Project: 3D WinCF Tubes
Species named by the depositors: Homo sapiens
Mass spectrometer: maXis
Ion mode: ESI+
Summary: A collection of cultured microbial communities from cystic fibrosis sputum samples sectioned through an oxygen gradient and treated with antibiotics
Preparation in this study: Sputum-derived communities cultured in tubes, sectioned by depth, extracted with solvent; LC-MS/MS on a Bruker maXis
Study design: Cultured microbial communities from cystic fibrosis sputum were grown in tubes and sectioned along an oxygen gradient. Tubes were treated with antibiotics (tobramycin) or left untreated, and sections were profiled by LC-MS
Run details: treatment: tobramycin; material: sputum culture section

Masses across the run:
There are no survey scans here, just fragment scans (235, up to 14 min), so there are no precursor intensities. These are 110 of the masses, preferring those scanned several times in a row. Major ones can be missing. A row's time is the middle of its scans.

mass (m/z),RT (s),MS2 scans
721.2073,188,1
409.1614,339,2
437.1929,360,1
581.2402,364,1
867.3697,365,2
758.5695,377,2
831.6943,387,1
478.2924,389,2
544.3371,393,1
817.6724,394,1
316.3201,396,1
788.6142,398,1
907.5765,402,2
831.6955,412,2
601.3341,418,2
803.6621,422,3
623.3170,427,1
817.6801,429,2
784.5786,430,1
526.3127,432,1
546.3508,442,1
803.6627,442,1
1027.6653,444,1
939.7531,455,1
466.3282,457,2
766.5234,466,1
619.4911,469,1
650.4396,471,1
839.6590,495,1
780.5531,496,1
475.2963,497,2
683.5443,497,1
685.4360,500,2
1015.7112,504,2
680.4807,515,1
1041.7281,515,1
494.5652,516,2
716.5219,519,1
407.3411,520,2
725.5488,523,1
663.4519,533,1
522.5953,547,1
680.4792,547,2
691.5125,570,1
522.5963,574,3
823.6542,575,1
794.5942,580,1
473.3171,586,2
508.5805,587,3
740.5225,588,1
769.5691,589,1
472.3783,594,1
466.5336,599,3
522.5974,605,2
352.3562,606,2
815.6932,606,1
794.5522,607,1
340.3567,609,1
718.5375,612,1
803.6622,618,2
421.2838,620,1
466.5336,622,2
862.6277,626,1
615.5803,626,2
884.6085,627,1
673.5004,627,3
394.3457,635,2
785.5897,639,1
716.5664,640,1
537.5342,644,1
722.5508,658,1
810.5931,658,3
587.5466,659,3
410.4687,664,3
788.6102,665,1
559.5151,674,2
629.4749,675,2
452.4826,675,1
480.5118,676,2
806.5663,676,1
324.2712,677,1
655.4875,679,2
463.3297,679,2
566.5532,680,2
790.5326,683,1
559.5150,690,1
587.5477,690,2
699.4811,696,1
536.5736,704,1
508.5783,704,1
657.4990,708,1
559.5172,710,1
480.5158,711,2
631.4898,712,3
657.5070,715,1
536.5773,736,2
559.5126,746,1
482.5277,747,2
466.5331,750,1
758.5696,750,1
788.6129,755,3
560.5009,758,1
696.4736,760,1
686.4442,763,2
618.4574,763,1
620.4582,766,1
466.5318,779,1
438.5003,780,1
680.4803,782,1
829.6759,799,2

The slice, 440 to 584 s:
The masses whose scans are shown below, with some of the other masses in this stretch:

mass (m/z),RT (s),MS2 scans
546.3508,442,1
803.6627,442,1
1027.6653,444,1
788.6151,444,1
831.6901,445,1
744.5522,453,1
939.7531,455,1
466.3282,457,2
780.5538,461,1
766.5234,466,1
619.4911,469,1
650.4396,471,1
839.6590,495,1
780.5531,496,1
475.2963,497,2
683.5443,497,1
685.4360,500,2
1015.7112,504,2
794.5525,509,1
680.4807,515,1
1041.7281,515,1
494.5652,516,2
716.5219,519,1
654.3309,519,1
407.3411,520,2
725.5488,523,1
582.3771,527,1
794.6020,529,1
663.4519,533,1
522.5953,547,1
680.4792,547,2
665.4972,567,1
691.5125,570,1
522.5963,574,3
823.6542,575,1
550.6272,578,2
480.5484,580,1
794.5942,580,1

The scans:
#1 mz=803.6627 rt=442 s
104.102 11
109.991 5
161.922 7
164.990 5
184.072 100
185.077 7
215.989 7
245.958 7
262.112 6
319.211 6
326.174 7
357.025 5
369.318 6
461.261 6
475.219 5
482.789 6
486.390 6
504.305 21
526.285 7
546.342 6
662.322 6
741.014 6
C45H92N2O7P+; most likely C45H91N2O7P as [M+H]+. No structure assigned. Estimated probability 0.74.

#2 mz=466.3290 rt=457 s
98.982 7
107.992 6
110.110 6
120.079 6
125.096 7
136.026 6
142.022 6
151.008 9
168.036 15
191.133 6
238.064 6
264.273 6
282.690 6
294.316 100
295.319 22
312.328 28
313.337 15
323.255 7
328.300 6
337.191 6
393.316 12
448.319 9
A weak lead: LPE O-18:1, C23H48NO6P, [M+H]+. Estimated probability 0.67.
Assigned peaks: m/z 448.319 C23H47NO5P+ (loss of H2O); m/z 323.255 C20H35O3+; m/z 294.316 C20H40N+ (loss of C3H9O6P); m/z 125.096 C8H13O+; m/z 98.982 H4O4P+

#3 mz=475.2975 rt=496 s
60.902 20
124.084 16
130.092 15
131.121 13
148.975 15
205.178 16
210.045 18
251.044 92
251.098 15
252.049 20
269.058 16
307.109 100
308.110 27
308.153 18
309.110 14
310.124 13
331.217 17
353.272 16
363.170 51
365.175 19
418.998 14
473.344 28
Tentative composition C28H44O4P+.

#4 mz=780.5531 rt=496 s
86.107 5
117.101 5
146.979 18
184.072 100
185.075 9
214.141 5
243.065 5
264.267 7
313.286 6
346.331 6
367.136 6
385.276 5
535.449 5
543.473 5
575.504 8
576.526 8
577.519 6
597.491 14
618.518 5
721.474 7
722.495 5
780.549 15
C44H79NO8P+; most likely C44H78NO8P as [M+H]+. No structure assigned. Estimated probability 0.81. Class: Glycerophospholipids.
Assigned peaks: m/z 780.549 C44H79NO8P+ (precursor); m/z 721.474 C41H70O8P+ (loss of C3H9N); m/z 577.519 C37H69O4+; m/z 575.504 C37H67O4+; m/z 543.473 C36H63O3+; m/z 346.331 C20H44NO3+; m/z 313.286 C23H37+; m/z 264.267 C18H34N+; m/z 243.065 C14H11O4+; m/z 214.141 C11H20NO3+

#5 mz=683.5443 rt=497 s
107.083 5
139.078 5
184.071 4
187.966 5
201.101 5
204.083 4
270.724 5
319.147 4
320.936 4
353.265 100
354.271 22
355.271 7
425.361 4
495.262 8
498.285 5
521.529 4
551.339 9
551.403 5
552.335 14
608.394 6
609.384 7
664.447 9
Tentative composition C38H76NaO8+. This scan alone may not settle the call. Estimated probability 0.81.
Assigned peaks: m/z 521.529 C35H69O2+ (loss of C3H7NaO6)

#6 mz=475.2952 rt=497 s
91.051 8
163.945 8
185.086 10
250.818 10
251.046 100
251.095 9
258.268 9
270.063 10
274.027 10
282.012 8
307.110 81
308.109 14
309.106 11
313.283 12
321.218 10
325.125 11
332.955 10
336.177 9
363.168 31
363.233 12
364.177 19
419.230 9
Tentative composition C28H44O4P+. This scan alone may not settle the call. Estimated probability 0.82.
Structure candidates for C28H43O4P [M+H]+, most likely first: CC(C)(C)CC(C)(C)c1ccc(OP(=O)(O)Oc2ccc(C(C)(C)CC(C)(C)C)cc2)cc1 19%; bis(4-tert-butylphenyl) 2-ethylhexyl phosphate, CCCCC(CC)COP(=O)(Oc1ccc(C(C)(C)C)cc1)Oc1ccc(C(C)(C)C)cc1 14%; bis(2,4-ditert-butylphenyl) hydrogen phosphate, CC(C)(C)c1ccc(OP(=O)(O)Oc2ccc(C(C)(C)C)cc2C(C)(C)C)c(C(C)(C)C)c1 3%; none of these 64%
Assigned peaks: m/z 419.230 C24H36O4P+ (loss of C4H8); m/z 363.168 C20H28O4P+ (loss of C8H16); m/z 307.110 C16H20O4P+ (loss of C12H24); m/z 251.046 C12H12O4P+

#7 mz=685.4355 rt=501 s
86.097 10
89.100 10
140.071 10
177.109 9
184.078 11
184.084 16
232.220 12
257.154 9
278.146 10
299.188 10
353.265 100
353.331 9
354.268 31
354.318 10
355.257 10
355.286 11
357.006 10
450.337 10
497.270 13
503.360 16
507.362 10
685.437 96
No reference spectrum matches. Formula: undetermined. Low-mass fragments fit 140.071 C7H10NO2+, 86.097 C5H12N+.

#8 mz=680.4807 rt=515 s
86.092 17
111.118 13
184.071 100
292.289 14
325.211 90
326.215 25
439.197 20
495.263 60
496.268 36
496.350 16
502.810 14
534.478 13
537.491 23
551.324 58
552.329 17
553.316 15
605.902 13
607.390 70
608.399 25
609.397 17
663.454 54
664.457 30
Tentative composition C42H67NO4P+. This scan alone may not settle the call.

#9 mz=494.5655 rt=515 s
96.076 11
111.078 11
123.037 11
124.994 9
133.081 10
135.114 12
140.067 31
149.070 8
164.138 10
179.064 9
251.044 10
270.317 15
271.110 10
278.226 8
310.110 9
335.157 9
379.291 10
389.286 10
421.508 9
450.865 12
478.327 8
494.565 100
Tentative composition C34H72N+. Some main peaks are unassigned, so the spectrum may be mixed.

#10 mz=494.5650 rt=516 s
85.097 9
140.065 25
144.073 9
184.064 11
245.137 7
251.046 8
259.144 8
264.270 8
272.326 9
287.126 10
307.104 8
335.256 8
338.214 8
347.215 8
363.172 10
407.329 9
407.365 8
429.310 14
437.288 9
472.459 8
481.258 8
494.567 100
Tentative composition C34H72N+. This scan alone may not settle the call.

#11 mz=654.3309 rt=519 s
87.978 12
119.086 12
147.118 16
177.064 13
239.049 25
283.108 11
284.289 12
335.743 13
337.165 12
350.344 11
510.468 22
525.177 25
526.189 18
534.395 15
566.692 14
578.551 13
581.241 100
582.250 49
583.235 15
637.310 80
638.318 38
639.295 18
Tentative composition C33H54NO8P2+. The call may need more than this one scan.

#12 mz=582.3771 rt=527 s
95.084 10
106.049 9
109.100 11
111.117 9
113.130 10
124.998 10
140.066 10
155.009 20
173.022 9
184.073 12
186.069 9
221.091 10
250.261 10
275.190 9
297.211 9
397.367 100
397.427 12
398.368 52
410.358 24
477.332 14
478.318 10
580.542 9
Probably LPS 22:0, C28H56NO9P, as [M+H]+. Estimated probability 0.74.
Assigned peaks: m/z 478.318 C27H44NO6+; m/z 477.332 C25H50O6P+ (loss of C3H7NO3); m/z 410.358 C25H48NO3+ (loss of C3H9O6P); m/z 397.367 C25H49O3+ (loss of C3H8NO6P); m/z 155.009 C3H8O5P+; m/z 124.998 C2H6O4P+; m/z 111.117 C8H15+; m/z 109.100 C8H13+; m/z 106.049 C3H8NO3+; m/z 95.084 C7H11+

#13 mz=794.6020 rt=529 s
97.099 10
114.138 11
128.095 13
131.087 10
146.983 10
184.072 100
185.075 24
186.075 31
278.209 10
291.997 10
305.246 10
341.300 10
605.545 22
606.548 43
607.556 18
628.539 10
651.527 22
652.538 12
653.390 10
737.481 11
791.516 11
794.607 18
C46H85NO7P+; most likely C46H84NO7P as [M+H]+. No structure assigned. Estimated probability 0.77. Class: Glycerophospholipids. This scan alone may not settle the call.
Assigned peaks: m/z 794.607 C46H85NO7P+ (precursor); m/z 652.538 C39H75NO4P+ (loss of C7H10O3); m/z 305.246 C20H33O2+; m/z 278.209 C17H28NO2+; m/z 146.983 C4H4O4P+

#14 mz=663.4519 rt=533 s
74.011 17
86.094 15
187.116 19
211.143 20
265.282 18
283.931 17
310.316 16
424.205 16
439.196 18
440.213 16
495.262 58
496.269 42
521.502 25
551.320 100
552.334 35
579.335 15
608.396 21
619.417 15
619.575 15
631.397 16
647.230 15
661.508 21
Tentative composition C42H64O4P+. This scan alone may not settle the call. Some main peaks are unassigned, so the spectrum may be mixed.

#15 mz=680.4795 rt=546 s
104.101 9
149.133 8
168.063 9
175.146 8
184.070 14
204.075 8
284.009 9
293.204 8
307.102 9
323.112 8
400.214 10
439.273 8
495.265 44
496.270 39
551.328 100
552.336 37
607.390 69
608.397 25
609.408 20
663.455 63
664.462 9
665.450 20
Tentative composition C42H67NO4P+. Estimated probability 0.57. Class: Organic phosphoric acids and derivatives.
Assigned peaks: m/z 663.455 C42H64O4P+ (loss of NH3); m/z 609.408 C38H58O4P+ (loss of C4H9N); m/z 607.390 C38H56O4P+ (loss of C4H11N); m/z 551.328 C34H48O4P+ (loss of C8H19N); m/z 495.265 C30H40O4P+ (loss of C12H27N); m/z 149.133 C11H17+

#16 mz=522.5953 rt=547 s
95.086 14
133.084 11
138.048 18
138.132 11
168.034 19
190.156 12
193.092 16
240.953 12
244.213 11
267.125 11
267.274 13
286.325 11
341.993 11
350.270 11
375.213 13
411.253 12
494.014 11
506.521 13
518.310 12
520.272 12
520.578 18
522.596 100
Tentative composition C36H76N+. This scan alone may not settle the call. Some main peaks are unassigned, so the spectrum may be mixed.

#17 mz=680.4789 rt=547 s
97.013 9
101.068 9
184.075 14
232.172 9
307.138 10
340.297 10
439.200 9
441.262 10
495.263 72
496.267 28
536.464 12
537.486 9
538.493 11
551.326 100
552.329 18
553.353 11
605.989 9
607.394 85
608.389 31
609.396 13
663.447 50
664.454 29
Tentative composition C42H67NO4P+. Estimated probability 0.57. Class: Organic phosphoric acids and derivatives.
Assigned peaks: m/z 663.447 C42H64O4P+ (loss of NH3); m/z 608.389 C37H55NO4P+ (loss of C5H12); m/z 607.394 C38H56O4P+ (loss of C4H11N); m/z 551.326 C34H48O4P+ (loss of C8H19N); m/z 538.493 C37H64NO+ (loss of C5H3O3P); m/z 495.263 C30H40O4P+ (loss of C12H27N); m/z 439.200 C26H32O4P+; m/z 340.297 C24H38N+

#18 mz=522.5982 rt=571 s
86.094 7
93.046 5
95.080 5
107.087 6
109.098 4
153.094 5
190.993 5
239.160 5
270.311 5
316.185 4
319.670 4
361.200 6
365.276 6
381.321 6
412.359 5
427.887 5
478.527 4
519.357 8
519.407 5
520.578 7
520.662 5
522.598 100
Tentative composition C36H76N+.

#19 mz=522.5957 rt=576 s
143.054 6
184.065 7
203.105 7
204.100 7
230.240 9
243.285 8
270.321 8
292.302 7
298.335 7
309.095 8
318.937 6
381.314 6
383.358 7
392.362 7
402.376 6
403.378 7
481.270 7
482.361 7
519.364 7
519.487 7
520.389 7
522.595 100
Tentative composition C36H76N+. This scan alone may not settle the call.

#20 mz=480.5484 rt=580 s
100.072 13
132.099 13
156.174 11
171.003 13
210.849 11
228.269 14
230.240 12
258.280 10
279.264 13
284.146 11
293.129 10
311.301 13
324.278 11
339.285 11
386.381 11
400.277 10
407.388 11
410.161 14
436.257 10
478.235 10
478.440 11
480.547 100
Tentative composition C33H70N+. This scan alone may not settle the call. Some main peaks are unassigned, so the spectrum may be mixed.

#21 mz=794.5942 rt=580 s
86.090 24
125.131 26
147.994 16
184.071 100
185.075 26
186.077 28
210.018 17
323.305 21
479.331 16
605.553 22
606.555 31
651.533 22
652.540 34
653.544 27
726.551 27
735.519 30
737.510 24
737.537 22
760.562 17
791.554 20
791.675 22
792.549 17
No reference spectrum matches. Formula: undetermined. Losses from the precursor: C3H9N to 735.519. Low-mass fragments fit 125.131 C9H17+.

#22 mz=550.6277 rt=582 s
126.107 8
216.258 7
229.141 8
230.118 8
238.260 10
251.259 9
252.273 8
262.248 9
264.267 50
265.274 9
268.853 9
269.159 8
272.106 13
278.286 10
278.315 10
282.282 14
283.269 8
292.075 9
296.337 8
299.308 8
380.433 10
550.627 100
Tentative composition C38H80N+.

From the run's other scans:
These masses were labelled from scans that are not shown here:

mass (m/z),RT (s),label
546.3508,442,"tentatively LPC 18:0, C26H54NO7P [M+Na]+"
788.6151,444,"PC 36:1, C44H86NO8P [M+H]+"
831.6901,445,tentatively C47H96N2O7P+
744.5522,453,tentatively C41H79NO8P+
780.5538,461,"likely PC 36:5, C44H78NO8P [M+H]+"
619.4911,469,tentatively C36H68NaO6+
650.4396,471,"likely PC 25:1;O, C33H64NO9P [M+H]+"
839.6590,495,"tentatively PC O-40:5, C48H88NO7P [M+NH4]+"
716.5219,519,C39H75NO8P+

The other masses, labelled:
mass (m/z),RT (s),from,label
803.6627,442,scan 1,probably C45H91N2O7P [M+H]+
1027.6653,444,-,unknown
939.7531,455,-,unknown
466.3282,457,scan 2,"tentatively LPE O-18:1, C23H48NO6P [M+H]+"
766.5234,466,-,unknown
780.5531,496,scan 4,probably C44H78NO8P [M+H]+
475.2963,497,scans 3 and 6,tentatively C28H44O4P+
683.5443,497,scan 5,tentatively C38H76NaO8+
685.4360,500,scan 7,unknown
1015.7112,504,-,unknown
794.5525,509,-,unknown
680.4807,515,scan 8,tentatively C42H67NO4P+
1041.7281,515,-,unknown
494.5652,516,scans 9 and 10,tentatively C34H72N+ (the spectrum may be mixed)
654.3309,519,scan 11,tentatively C33H54NO8P2+
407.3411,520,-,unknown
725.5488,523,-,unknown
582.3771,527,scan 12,"likely LPS 22:0, C28H56NO9P [M+H]+"
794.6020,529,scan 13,probably C46H84NO7P [M+H]+
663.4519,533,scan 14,tentatively C42H64O4P+ (the spectrum may be mixed)
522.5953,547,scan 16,tentatively C36H76N+ (the spectrum may be mixed)
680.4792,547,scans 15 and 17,tentatively C42H67NO4P+
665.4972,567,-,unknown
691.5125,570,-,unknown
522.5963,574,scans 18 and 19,tentatively C36H76N+
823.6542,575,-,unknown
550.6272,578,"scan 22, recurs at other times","tentatively C38H80N+ (perhaps background, or a peak's tail)"
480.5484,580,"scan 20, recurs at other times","tentatively C33H70N+ (the spectrum may be mixed) (perhaps background, or a peak's tail)"
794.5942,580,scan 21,unknown